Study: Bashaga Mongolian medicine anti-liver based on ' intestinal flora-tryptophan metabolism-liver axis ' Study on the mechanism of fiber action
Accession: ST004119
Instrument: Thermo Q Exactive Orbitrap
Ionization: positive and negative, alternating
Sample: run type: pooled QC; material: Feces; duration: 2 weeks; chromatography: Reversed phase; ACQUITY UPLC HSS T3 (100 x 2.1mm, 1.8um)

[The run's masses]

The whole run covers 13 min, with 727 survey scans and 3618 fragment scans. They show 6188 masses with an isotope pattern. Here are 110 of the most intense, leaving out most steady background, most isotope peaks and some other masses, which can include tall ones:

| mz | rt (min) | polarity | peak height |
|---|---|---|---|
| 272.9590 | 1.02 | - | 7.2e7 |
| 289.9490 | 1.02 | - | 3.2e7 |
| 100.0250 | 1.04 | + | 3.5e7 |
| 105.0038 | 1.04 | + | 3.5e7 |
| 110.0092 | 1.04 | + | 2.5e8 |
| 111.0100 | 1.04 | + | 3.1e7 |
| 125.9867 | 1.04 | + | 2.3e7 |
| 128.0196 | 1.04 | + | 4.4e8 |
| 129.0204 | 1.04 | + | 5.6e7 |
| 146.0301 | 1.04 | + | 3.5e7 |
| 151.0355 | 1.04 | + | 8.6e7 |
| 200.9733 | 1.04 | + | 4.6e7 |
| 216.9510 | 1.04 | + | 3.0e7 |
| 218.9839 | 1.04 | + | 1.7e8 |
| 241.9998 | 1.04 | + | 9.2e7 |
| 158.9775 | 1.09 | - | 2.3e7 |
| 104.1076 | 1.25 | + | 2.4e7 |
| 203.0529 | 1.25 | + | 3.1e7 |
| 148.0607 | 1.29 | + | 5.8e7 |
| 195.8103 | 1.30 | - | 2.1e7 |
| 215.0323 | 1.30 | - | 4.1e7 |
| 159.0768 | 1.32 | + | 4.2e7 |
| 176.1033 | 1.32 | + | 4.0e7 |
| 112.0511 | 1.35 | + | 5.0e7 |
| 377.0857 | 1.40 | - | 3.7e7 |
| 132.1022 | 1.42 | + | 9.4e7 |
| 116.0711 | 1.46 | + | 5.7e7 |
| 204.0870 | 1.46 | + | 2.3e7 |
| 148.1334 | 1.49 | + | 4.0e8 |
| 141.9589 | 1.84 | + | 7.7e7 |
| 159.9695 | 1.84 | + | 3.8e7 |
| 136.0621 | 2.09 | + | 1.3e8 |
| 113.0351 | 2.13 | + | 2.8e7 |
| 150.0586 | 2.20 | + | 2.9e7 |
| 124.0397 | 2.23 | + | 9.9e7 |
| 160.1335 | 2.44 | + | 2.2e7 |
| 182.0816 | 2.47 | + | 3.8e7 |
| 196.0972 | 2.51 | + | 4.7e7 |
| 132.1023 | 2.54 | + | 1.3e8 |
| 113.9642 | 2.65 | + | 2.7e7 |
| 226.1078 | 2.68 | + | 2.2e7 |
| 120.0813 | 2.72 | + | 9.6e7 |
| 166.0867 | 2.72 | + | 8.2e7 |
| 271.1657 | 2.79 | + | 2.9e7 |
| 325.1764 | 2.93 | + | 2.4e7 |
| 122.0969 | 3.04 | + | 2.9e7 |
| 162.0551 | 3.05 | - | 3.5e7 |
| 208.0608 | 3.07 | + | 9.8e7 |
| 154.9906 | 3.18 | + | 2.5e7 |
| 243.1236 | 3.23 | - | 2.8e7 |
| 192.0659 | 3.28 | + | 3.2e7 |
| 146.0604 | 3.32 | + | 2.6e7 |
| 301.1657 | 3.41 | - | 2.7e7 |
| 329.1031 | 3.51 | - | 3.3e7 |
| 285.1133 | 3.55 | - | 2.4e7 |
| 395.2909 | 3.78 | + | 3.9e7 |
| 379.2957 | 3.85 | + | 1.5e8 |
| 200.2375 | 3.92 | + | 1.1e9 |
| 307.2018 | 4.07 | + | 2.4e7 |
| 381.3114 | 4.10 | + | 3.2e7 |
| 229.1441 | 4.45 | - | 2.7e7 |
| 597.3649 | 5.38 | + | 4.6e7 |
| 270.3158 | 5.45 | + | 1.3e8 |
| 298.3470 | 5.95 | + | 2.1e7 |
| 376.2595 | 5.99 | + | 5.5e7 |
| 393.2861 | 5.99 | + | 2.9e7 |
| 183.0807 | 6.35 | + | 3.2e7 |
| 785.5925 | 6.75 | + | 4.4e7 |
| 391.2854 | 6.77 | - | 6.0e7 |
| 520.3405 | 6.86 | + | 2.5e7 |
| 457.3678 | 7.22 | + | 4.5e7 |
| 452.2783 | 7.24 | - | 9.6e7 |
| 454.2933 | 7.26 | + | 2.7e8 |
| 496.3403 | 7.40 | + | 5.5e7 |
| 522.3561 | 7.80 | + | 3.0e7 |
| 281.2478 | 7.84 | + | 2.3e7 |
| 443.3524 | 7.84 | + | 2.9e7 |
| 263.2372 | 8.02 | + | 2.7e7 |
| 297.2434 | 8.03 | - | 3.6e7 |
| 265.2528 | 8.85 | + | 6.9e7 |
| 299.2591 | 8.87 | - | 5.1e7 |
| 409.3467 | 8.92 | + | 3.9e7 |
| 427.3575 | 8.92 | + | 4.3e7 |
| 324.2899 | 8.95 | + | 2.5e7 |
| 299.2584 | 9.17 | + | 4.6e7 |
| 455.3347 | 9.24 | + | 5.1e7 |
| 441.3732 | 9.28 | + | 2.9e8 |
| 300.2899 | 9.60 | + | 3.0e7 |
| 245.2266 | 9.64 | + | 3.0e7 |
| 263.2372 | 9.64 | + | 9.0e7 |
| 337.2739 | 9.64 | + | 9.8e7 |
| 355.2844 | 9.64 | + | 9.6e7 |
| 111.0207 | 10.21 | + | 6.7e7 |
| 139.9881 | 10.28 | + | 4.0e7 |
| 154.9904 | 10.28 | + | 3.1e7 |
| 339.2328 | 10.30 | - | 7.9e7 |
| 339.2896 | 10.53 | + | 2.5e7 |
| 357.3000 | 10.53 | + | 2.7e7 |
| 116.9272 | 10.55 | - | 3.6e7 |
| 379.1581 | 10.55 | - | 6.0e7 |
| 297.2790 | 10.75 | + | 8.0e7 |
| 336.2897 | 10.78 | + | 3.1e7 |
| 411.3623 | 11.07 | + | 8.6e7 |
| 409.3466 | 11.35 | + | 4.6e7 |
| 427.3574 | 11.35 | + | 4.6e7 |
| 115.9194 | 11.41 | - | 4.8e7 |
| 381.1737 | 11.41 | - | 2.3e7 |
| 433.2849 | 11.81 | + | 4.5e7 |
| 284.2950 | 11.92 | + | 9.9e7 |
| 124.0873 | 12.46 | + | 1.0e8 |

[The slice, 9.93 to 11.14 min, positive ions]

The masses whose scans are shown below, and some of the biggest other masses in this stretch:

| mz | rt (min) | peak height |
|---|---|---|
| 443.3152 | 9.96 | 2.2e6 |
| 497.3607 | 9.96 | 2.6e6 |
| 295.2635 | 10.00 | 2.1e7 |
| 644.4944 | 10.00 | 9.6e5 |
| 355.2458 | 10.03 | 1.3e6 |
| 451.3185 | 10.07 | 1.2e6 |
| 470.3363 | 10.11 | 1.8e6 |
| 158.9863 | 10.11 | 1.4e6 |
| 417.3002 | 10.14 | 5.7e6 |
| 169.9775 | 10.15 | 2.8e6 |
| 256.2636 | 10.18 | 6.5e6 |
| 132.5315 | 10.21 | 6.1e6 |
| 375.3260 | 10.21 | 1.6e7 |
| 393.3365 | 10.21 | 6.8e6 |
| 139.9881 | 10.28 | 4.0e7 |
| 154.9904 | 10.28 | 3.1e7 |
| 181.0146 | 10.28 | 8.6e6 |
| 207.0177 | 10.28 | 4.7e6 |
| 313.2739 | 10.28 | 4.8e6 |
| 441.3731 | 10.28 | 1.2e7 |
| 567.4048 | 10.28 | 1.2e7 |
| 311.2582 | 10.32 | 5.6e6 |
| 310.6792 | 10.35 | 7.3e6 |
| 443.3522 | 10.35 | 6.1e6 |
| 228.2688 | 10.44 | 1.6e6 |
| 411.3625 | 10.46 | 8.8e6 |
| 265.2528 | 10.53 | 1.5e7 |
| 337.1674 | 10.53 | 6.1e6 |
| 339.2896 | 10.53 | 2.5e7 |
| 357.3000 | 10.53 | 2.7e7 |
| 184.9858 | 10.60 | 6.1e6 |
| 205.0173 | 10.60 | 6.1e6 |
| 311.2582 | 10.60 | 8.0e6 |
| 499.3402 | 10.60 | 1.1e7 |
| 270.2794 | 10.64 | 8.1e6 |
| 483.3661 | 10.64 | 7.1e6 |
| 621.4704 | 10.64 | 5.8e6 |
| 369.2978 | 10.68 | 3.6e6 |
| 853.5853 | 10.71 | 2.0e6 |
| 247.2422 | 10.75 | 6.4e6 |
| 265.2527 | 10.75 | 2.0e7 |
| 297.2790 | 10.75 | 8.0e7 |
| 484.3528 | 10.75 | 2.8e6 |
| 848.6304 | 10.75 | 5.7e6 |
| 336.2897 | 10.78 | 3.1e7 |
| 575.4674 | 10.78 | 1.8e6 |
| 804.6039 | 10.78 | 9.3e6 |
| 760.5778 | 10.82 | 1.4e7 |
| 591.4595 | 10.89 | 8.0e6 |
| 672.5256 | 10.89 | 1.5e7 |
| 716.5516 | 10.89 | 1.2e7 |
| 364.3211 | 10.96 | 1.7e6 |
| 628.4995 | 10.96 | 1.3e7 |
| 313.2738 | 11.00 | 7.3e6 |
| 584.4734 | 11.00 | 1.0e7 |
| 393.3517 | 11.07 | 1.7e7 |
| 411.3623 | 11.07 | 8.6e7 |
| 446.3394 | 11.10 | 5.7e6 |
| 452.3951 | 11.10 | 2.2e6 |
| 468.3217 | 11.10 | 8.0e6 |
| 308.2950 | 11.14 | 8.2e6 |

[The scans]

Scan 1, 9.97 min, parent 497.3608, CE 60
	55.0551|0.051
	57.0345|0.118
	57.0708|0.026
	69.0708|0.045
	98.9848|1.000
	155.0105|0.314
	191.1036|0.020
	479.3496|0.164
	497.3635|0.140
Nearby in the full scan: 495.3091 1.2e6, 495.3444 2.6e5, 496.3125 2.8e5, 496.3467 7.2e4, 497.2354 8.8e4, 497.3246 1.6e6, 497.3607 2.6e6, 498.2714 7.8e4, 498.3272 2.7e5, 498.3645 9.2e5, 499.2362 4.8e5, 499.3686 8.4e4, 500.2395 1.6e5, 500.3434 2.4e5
Tentative composition C30H50NaO4+. A better scan would help confirm this.
Peak assignments:
- m/z 55.0551 C4H7+
- m/z 57.0345 C3H5O+
- m/z 69.0708 C5H9+
- m/z 497.3635 C30H50NaO4+ (precursor)

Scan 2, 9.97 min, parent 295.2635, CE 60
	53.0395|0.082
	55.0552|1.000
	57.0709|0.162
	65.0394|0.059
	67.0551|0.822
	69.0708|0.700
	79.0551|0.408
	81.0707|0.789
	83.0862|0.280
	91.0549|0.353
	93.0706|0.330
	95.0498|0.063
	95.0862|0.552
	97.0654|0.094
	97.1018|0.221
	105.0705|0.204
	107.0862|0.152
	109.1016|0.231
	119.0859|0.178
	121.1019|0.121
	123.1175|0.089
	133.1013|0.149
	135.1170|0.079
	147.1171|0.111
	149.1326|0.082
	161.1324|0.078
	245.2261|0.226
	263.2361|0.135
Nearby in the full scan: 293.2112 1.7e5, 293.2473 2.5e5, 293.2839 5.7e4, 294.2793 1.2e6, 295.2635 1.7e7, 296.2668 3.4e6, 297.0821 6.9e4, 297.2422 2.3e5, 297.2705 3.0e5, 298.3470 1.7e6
Tentatively the lipid FA 18:1;O methyl ester (C19H36O3, [M+H-H2O]+).
Peak assignments:
- m/z 53.0395 C4H5+
- m/z 55.0552 C4H7+
- m/z 57.0709 C4H9+
- m/z 65.0394 C5H5+
- m/z 67.0551 C5H7+
- m/z 69.0708 C5H9+
- m/z 79.0551 C6H7+
- m/z 81.0707 C6H9+
- m/z 83.0862 C6H11+
- m/z 91.0549 C7H7+
- m/z 93.0706 C7H9+
- m/z 95.0498 C6H7O+
- m/z 95.0862 C7H11+
- m/z 97.0654 C6H9O+
- m/z 97.1018 C7H13+
- m/z 105.0705 C8H9+
- m/z 107.0862 C8H11+
- m/z 109.1016 C8H13+
- m/z 119.0859 C9H11+
- m/z 121.1019 C9H13+
- m/z 123.1175 C9H15+
- m/z 133.1013 C10H13+
- m/z 135.1170 C10H15+
- m/z 147.1171 C11H15+
- m/z 149.1326 C11H17+
- m/z 161.1324 C12H17+

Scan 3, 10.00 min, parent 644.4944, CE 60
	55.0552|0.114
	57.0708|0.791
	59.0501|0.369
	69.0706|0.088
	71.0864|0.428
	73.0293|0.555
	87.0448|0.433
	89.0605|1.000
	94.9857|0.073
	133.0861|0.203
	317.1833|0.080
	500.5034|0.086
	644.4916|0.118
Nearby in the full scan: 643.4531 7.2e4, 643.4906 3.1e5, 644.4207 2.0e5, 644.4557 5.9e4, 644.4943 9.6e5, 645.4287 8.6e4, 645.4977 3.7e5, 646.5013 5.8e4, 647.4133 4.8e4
Tentatively CCCCCCCCCCCCOCCOCCOCCOCCOCCOCCOCCOCCOCCOCCO or a related isomer (C32H66O11, [M+NH4]+).
Chance of each structure for C32H66O11 [M+NH4]+:
- CCCCCCCCCCCCOCCOCCOCCOCCOCCOCCOCCOCCOCCOCCO (0.39)
- other (0.61)
Peak assignments:
- m/z 55.0552 C4H7+
- m/z 57.0708 C4H9+
- m/z 59.0501 C3H7O+
- m/z 69.0706 C5H9+
- m/z 71.0864 C5H11+
- m/z 73.0293 C3H5O2+
- m/z 87.0448 C4H7O2+
- m/z 89.0605 C4H9O2+
- m/z 133.0861 C6H13O3+
- m/z 644.4916 C32H70NO11+ (precursor)

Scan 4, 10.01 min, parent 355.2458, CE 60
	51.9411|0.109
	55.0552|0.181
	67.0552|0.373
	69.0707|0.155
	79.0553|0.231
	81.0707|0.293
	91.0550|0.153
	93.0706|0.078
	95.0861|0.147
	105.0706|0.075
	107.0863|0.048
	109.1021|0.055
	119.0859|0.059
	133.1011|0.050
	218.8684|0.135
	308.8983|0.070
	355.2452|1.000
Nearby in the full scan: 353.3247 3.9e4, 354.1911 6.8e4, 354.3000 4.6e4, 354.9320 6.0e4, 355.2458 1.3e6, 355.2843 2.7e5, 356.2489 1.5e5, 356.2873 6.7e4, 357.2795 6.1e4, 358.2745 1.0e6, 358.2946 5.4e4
Low-mass fragments fit 119.0859 C9H11+, 109.1021 C8H13+, 107.0863 C8H11+, 105.0706 C8H9+, 95.0861 C7H11+, 93.0706 C7H9+, 91.0550 C7H7+, 81.0707 C6H9+, 69.0707 C5H9+. Possible markers: 91.0550 (benzyl or tropylium).

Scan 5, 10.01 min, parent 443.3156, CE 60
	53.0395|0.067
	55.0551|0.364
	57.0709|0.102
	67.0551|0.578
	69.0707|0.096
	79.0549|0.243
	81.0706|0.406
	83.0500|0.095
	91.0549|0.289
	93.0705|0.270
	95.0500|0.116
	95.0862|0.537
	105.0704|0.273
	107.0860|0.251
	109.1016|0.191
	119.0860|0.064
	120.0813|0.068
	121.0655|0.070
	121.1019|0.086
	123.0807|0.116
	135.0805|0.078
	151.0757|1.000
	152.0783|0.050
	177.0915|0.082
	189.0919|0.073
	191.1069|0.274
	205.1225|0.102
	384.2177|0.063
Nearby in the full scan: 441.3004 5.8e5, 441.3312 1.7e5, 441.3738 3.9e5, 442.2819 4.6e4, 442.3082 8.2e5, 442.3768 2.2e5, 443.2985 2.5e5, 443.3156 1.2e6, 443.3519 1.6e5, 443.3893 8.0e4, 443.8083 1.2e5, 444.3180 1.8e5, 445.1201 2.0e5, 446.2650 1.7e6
C28H43O4+; most likely C28H42O4 as [M+H]+. No structure assigned. Likely class: Prenol lipids.
Peak assignments:
- m/z 53.0395 C4H5+
- m/z 55.0551 C4H7+
- m/z 57.0709 C4H9+
- m/z 67.0551 C5H7+
- m/z 69.0707 C5H9+
- m/z 79.0549 C6H7+
- m/z 81.0706 C6H9+
- m/z 83.0500 C5H7O+
- m/z 91.0549 C7H7+
- m/z 93.0705 C7H9+
- m/z 95.0500 C6H7O+
- m/z 95.0862 C7H11+
- m/z 105.0704 C8H9+
- m/z 107.0860 C8H11+
- m/z 109.1016 C8H13+
- m/z 119.0860 C9H11+
- m/z 121.0655 C8H9O+
- m/z 121.1019 C9H13+
- m/z 123.0807 C8H11O+
- m/z 135.0805 C9H11O+
- m/z 151.0757 C9H11O2+
- m/z 177.0915 C11H13O2+
- m/z 189.0919 C12H13O2+
- m/z 191.1069 C12H15O2+
- m/z 205.1225 C13H17O2+

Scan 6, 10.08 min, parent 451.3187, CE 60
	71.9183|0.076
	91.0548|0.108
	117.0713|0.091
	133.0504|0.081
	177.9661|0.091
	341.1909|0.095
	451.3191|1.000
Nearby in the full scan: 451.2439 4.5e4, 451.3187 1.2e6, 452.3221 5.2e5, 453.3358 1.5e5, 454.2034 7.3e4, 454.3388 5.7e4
Composition C28H44NaO3+; not identified further. Another ion of the same compound would help confirm this.

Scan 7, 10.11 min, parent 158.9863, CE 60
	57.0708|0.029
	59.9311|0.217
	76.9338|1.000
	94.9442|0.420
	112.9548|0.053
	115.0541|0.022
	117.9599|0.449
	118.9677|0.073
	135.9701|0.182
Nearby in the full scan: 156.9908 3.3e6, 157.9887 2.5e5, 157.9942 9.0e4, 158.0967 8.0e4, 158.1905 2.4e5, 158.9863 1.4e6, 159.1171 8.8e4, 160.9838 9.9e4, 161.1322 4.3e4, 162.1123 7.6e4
Reads as inorganic or metal-containing ion.

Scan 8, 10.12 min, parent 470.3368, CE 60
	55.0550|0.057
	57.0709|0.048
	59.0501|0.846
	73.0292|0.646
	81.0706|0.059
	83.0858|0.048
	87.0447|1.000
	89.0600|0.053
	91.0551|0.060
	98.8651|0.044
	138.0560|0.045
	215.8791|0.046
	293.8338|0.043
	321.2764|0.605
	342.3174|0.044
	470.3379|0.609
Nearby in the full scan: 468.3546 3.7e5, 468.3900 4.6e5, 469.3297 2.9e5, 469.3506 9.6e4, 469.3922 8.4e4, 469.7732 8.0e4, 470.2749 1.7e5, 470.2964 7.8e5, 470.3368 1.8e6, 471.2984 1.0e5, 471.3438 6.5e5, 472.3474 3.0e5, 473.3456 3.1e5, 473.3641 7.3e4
Low-mass fragments fit 91.0551 C7H7+, 89.0600 C4H9O2+, 87.0447 C4H7O2+, 81.0706 C6H9+, 73.0292 C3H5O2+, 55.0550 C4H7+.

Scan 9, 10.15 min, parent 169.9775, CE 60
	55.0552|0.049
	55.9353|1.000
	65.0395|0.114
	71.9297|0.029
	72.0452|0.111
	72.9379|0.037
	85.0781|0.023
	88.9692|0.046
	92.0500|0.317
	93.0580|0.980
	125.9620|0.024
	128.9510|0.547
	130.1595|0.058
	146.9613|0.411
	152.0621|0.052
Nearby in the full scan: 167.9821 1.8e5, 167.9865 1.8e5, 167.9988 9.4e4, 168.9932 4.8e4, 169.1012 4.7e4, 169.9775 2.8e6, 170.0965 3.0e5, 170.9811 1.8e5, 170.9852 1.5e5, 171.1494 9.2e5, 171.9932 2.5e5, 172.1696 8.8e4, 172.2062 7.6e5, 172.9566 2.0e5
Reads as inorganic or metal-containing ion.

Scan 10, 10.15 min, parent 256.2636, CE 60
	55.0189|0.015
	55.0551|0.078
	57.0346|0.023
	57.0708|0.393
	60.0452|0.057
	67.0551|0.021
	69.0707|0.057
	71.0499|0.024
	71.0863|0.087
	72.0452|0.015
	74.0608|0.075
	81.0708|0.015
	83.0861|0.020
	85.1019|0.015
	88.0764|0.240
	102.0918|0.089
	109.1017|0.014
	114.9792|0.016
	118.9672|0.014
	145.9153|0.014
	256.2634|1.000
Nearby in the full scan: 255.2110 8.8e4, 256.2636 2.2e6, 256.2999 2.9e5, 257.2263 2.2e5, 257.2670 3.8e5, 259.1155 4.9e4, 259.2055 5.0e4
Likely Palmitamide, CCCCCCCCCCCCCCCC(N)=O or a close isomer (C16H33NO, [M+H]+). Likely class: Fatty Acyls.
Peak assignments:
- m/z 55.0551 C4H7+
- m/z 57.0346 C3H5O+
- m/z 57.0708 C4H9+
- m/z 60.0452 C2H6NO+
- m/z 67.0551 C5H7+
- m/z 69.0707 C5H9+
- m/z 71.0499 C4H7O+
- m/z 71.0863 C5H11+
- m/z 74.0608 C3H8NO+
- m/z 83.0861 C6H11+
- m/z 88.0764 C4H10NO+
- m/z 102.0918 C5H12NO+
- m/z 256.2634 C16H34NO+ (precursor)

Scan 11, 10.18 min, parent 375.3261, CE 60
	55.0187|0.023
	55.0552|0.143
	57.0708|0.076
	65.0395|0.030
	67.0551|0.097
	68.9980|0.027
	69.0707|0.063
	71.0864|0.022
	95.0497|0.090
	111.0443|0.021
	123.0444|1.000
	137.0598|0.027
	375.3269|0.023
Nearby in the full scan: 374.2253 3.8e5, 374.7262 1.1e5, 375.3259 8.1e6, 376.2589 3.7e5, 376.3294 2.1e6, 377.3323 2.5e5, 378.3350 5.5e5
C25H43O2+; most likely C25H42O2 as [M+H]+. No structure assigned.
Chance of each structure for C25H42O2 [M+H]+:
- 2-nonadec-1-enylbenzene-1,3-diol, CCCCCCCCCCCCCCCCCC=Cc1c(O)cccc1O (0.13)
- 2-nonadecylcyclohexa-2,5-diene-1,4-dione, CCCCCCCCCCCCCCCCCCCC1=CC(=O)C=CC1=O (0.03)
- other (0.84)
Peak assignments:
- m/z 55.0552 C4H7+
- m/z 57.0708 C4H9+
- m/z 67.0551 C5H7+
- m/z 69.0707 C5H9+
- m/z 95.0497 C6H7O+
- m/z 123.0444 C7H7O2+
- m/z 375.3269 C25H43O2+ (precursor)

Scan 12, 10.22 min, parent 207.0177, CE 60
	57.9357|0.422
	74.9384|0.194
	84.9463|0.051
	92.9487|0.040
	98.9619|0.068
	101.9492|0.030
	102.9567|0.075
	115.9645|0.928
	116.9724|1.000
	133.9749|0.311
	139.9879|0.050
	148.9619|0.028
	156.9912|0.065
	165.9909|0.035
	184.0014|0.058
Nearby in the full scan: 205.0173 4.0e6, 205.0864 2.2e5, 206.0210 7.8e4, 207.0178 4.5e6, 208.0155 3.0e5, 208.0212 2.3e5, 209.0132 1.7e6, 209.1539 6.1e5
Reads as inorganic or metal-containing ion.

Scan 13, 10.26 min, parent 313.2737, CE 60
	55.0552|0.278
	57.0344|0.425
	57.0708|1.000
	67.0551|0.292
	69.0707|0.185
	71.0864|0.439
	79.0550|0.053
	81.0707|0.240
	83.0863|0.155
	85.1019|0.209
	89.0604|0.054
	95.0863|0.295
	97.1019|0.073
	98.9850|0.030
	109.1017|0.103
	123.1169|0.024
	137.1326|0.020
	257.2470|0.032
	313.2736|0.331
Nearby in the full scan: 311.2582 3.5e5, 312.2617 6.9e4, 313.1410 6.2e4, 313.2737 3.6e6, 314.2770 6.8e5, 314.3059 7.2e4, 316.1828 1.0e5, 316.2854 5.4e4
Probably MG 16:0, C19H38O4, as [M+H-H2O]+.
Peak assignments:
- m/z 55.0552 C4H7+
- m/z 57.0344 C3H5O+
- m/z 57.0708 C4H9+
- m/z 67.0551 C5H7+
- m/z 69.0707 C5H9+
- m/z 71.0864 C5H11+
- m/z 79.0550 C6H7+
- m/z 81.0707 C6H9+
- m/z 83.0863 C6H11+
- m/z 85.1019 C6H13+
- m/z 95.0863 C7H11+
- m/z 97.1019 C7H13+
- m/z 109.1017 C8H13+
- m/z 313.2736 C19H37O3+ (precursor)

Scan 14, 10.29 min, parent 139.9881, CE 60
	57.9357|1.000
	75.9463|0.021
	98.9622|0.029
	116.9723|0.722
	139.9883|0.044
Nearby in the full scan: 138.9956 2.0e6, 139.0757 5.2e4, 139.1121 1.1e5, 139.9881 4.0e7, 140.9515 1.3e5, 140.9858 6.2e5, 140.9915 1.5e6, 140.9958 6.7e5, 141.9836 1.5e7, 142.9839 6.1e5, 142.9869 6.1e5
Reads as inorganic or metal-containing ion.

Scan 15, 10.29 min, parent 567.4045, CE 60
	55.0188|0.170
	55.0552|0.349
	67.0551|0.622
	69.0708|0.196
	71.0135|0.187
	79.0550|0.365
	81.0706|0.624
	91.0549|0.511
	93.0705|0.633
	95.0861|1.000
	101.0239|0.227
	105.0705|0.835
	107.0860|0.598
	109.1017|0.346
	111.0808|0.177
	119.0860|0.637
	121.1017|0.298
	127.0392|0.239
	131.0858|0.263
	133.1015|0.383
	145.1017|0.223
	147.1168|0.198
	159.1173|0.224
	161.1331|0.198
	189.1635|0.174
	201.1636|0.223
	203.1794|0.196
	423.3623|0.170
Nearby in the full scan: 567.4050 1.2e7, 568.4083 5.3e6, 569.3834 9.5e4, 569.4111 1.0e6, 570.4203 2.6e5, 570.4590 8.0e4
Tentative composition C36H55O5+.
Peak assignments:
- m/z 55.0188 C3H3O+
- m/z 55.0552 C4H7+
- m/z 67.0551 C5H7+
- m/z 69.0708 C5H9+
- m/z 71.0135 C3H3O2+
- m/z 79.0550 C6H7+
- m/z 81.0706 C6H9+
- m/z 91.0549 C7H7+
- m/z 93.0705 C7H9+
- m/z 95.0861 C7H11+
- m/z 101.0239 C4H5O3+
- m/z 105.0705 C8H9+
- m/z 107.0860 C8H11+
- m/z 109.1017 C8H13+
- m/z 111.0808 C7H11O+
- m/z 119.0860 C9H11+
- m/z 121.1017 C9H13+
- m/z 127.0392 C6H7O3+
- m/z 131.0858 C10H11+
- m/z 133.1015 C10H13+
- m/z 145.1017 C11H13+
- m/z 147.1168 C11H15+
- m/z 159.1173 C12H15+
- m/z 161.1331 C12H17+

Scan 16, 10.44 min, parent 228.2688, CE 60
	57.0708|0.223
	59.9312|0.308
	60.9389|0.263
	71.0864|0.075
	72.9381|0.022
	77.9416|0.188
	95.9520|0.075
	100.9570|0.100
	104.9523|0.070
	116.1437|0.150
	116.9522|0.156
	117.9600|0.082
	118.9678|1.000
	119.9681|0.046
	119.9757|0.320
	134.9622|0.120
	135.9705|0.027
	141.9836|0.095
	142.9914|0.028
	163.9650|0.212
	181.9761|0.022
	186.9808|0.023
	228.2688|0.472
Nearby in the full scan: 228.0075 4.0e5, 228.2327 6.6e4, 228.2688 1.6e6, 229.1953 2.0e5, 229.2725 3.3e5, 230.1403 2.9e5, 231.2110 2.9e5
Tentative composition C15H34N+. Much of the strong signal is not assigned to this ion.

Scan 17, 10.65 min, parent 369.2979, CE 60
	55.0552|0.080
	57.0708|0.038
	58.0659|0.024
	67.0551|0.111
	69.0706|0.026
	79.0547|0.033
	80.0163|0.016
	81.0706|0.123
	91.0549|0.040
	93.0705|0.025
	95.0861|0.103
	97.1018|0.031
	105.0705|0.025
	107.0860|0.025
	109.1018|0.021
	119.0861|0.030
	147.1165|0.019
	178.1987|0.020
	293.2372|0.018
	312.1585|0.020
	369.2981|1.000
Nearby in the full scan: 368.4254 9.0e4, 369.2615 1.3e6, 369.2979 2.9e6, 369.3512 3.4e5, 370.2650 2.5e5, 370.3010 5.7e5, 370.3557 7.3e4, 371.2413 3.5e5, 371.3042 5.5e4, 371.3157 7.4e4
Low-mass fragments fit 119.0861 C9H11+, 109.1018 C8H13+, 107.0860 C8H11+, 105.0705 C8H9+, 97.1018 C7H13+, 95.0861 C7H11+, 93.0705 C7H9+, 91.0549 C7H7+, 81.0706 C6H9+, 79.0547 C6H7+, 69.0706 C5H9+, 67.0551 C5H7+, 58.0659 C3H8N+. Possible markers: 91.0549 (benzyl or tropylium).

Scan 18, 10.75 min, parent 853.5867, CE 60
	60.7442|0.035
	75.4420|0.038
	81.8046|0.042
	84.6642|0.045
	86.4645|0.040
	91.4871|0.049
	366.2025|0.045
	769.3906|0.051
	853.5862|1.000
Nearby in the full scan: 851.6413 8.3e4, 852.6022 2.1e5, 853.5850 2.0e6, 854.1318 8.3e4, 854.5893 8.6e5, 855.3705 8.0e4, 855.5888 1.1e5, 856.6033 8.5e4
Composition C42H86NaO15+; not identified further. Another ion of the same compound would help confirm this.

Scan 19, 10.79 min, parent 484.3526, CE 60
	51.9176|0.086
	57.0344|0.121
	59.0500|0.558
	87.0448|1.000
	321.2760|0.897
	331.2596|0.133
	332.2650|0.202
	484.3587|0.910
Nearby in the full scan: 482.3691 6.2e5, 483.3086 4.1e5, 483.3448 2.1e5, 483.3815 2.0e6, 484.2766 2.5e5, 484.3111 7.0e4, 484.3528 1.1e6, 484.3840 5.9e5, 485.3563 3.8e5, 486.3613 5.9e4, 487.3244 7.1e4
Low-mass fragments fit 87.0448 C4H7O2+, 59.0500 C3H7O+, 57.0344 C3H5O+.

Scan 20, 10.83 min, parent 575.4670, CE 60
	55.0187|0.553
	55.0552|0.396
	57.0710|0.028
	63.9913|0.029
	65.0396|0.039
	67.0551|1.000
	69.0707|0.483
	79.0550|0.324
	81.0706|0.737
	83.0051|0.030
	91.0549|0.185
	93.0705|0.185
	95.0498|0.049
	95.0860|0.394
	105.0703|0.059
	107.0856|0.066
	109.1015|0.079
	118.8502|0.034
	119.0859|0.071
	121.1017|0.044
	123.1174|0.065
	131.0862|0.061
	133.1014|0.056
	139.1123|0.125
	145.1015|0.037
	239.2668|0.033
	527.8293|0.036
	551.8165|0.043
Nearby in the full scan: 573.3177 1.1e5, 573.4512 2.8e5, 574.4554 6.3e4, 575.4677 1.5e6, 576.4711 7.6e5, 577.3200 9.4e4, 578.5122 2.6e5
Tentative composition C36H63O5+.
Peak assignments:
- m/z 55.0187 C3H3O+
- m/z 55.0552 C4H7+
- m/z 67.0551 C5H7+
- m/z 69.0707 C5H9+
- m/z 79.0550 C6H7+
- m/z 81.0706 C6H9+
- m/z 91.0549 C7H7+
- m/z 93.0705 C7H9+
- m/z 95.0498 C6H7O+
- m/z 95.0860 C7H11+
- m/z 105.0703 C8H9+
- m/z 107.0856 C8H11+
- m/z 109.1015 C8H13+
- m/z 119.0859 C9H11+
- m/z 121.1017 C9H13+
- m/z 123.1174 C9H15+
- m/z 131.0862 C10H11+
- m/z 133.1014 C10H13+
- m/z 139.1123 C9H15O+

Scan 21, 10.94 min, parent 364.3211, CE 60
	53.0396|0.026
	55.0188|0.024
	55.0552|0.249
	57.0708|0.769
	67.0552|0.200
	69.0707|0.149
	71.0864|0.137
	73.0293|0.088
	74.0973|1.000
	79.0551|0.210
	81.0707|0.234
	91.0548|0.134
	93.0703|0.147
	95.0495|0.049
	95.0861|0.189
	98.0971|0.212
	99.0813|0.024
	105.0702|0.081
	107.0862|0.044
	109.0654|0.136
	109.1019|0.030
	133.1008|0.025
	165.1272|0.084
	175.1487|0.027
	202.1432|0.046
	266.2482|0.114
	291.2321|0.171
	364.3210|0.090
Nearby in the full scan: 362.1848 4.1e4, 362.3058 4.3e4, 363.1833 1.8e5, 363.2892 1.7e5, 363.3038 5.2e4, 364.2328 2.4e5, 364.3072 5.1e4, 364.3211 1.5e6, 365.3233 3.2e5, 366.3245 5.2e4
Tentatively the lipid FA 19:3;O amide of isobutylamine (C23H41NO2, [M+H]+).
Peak assignments:
- m/z 55.0552 C4H7+
- m/z 57.0708 C4H9+
- m/z 67.0552 C5H7+
- m/z 69.0707 C5H9+
- m/z 71.0864 C5H11+
- m/z 73.0293 C3H5O2+
- m/z 74.0973 C4H12N+
- m/z 79.0551 C6H7+
- m/z 81.0707 C6H9+
- m/z 91.0548 C7H7+
- m/z 93.0703 C7H9+
- m/z 95.0495 C6H7O+
- m/z 95.0861 C7H11+
- m/z 98.0971 C6H12N+
- m/z 105.0702 C8H9+
- m/z 107.0862 C8H11+
- m/z 109.0654 C7H9O+
- m/z 364.3210 C23H42NO2+ (precursor)

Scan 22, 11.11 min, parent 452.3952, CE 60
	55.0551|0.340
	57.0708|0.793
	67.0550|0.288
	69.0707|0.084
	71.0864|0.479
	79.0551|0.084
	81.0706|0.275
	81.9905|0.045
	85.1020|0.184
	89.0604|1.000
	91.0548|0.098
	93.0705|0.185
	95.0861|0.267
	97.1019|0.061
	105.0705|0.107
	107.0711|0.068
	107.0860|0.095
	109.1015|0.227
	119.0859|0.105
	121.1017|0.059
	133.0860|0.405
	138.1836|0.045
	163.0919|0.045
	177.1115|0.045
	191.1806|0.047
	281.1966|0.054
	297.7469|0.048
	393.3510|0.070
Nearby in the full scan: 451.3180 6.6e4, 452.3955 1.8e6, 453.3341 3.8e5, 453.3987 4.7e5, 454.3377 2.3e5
Tentative composition C24H54NO6+.
Chance of each structure for C24H50O6 [M+NH4]+:
- CCCCCCCCCCCCCCOCCOCCOCCOCCOCCO (0.43)
- other (0.57)
Peak assignments:
- m/z 55.0551 C4H7+
- m/z 57.0708 C4H9+
- m/z 67.0550 C5H7+
- m/z 69.0707 C5H9+
- m/z 71.0864 C5H11+
- m/z 79.0551 C6H7+
- m/z 81.0706 C6H9+
- m/z 85.1020 C6H13+
- m/z 91.0548 C7H7+
- m/z 93.0705 C7H9+
- m/z 95.0861 C7H11+
- m/z 97.1019 C7H13+
- m/z 105.0705 C8H9+
- m/z 107.0711 C4H11O3+
- m/z 107.0860 C8H11+
- m/z 109.1015 C8H13+
- m/z 119.0859 C9H11+
- m/z 121.1017 C9H13+
- m/z 191.1806 C14H23+
- m/z 281.1966 C13H29O6+

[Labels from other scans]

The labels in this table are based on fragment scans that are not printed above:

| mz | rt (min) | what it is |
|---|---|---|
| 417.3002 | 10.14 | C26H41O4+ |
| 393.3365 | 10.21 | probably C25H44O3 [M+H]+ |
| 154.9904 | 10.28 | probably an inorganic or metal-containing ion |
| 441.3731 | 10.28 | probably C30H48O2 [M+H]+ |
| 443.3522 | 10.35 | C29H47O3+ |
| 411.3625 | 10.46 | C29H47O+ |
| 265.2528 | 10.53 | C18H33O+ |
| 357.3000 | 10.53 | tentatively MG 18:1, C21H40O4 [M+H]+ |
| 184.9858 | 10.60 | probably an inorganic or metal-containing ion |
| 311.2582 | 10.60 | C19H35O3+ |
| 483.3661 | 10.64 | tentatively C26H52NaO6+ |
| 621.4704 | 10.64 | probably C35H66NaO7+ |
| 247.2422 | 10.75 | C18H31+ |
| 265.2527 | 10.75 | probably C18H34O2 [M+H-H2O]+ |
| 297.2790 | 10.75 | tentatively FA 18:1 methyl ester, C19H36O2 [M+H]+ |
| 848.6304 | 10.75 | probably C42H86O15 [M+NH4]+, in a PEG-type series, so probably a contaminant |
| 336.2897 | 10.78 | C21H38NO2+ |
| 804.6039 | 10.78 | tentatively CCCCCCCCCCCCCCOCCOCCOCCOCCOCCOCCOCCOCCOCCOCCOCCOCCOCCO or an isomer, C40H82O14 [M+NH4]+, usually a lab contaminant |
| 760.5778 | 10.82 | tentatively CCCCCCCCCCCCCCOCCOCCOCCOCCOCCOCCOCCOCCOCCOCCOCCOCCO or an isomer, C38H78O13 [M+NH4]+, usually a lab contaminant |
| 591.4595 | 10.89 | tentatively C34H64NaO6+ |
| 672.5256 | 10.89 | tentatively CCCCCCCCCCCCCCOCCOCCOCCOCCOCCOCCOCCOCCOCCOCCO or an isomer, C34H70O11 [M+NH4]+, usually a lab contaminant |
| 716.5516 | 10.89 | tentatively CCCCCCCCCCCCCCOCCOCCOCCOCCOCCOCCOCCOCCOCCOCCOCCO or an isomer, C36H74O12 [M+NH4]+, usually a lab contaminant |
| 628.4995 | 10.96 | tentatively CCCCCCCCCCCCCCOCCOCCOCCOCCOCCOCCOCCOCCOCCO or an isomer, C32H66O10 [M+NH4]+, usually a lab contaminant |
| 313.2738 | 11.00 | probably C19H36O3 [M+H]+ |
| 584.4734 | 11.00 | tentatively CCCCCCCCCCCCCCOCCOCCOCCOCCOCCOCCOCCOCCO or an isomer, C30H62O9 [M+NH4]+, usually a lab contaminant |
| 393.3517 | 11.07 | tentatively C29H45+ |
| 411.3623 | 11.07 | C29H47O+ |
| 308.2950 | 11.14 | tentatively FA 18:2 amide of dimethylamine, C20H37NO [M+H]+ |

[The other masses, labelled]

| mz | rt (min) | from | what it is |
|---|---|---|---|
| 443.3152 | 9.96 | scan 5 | probably C28H42O4 [M+H]+ |
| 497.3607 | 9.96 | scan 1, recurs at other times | tentatively C30H50NaO4+ (perhaps background, or a peak's tail) |
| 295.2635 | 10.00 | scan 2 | tentatively FA 18:1;O methyl ester, C19H36O3 [M+H-H2O]+ |
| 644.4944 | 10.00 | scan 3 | tentatively CCCCCCCCCCCCOCCOCCOCCOCCOCCOCCOCCOCCOCCOCCO or an isomer, C32H66O11 [M+NH4]+, usually a lab contaminant |
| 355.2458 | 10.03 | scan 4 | no label |
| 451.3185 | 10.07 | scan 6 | probably C28H44NaO3+ |
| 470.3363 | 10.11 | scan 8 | no label |
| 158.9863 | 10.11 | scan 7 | probably an inorganic or metal-containing ion |
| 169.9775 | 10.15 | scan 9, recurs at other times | probably an inorganic or metal-containing ion (perhaps background, or a peak's tail) |
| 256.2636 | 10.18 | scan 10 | likely Palmitamide or an isomer, C16H33NO [M+H]+, usually a lab contaminant |
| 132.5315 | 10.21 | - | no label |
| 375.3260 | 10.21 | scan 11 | probably C25H42O2 [M+H]+ |
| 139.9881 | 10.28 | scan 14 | probably an inorganic or metal-containing ion |
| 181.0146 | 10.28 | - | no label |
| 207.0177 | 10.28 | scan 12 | probably an inorganic or metal-containing ion |
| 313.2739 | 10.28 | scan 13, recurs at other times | likely MG 16:0, C19H38O4 [M+H-H2O]+ (perhaps background, or a peak's tail) |
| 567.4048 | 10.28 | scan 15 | tentatively C36H55O5+ |
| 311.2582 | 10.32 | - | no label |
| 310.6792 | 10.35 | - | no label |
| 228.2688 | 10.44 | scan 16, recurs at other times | tentatively C15H34N+ (the spectrum may be mixed) (perhaps background, or a peak's tail) |
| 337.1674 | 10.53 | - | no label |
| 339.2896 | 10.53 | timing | probably [M+H-H2O]+ of the molecule that gives 357.3000 (tentatively MG 18:1) |
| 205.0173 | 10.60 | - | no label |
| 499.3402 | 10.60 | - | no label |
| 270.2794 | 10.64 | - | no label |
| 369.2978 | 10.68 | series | probably a PEG-type polymer or detergent, in a series with steps of C2H4O |
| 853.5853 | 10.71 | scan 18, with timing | probably [M+Na]+ of the molecule that gives 848.6304 (C42H86O15), in a PEG-type series, so probably a contaminant |
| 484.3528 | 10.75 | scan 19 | no label |
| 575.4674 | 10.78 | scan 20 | tentatively C36H63O5+ |
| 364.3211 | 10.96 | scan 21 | tentatively FA 19:3;O amide of isobutylamine, C23H41NO2 [M+H]+ |
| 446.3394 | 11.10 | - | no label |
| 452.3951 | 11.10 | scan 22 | tentatively C24H54NO6+, in a PEG-type series, so probably a contaminant |
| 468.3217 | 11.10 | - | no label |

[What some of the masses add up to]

- At 10.53 min, 2 masses probably come from one molecule, tentatively MG 18:1 (C21H40O4): 357.3000 [M+H]+ and 339.2896 [M+H-H2O]+.
- At 10.75 min, 2 masses probably come from one molecule, C42H86O15, in a PEG-type series, so probably a contaminant: 848.6304 [M+NH4]+ and 853.5853 [M+Na]+.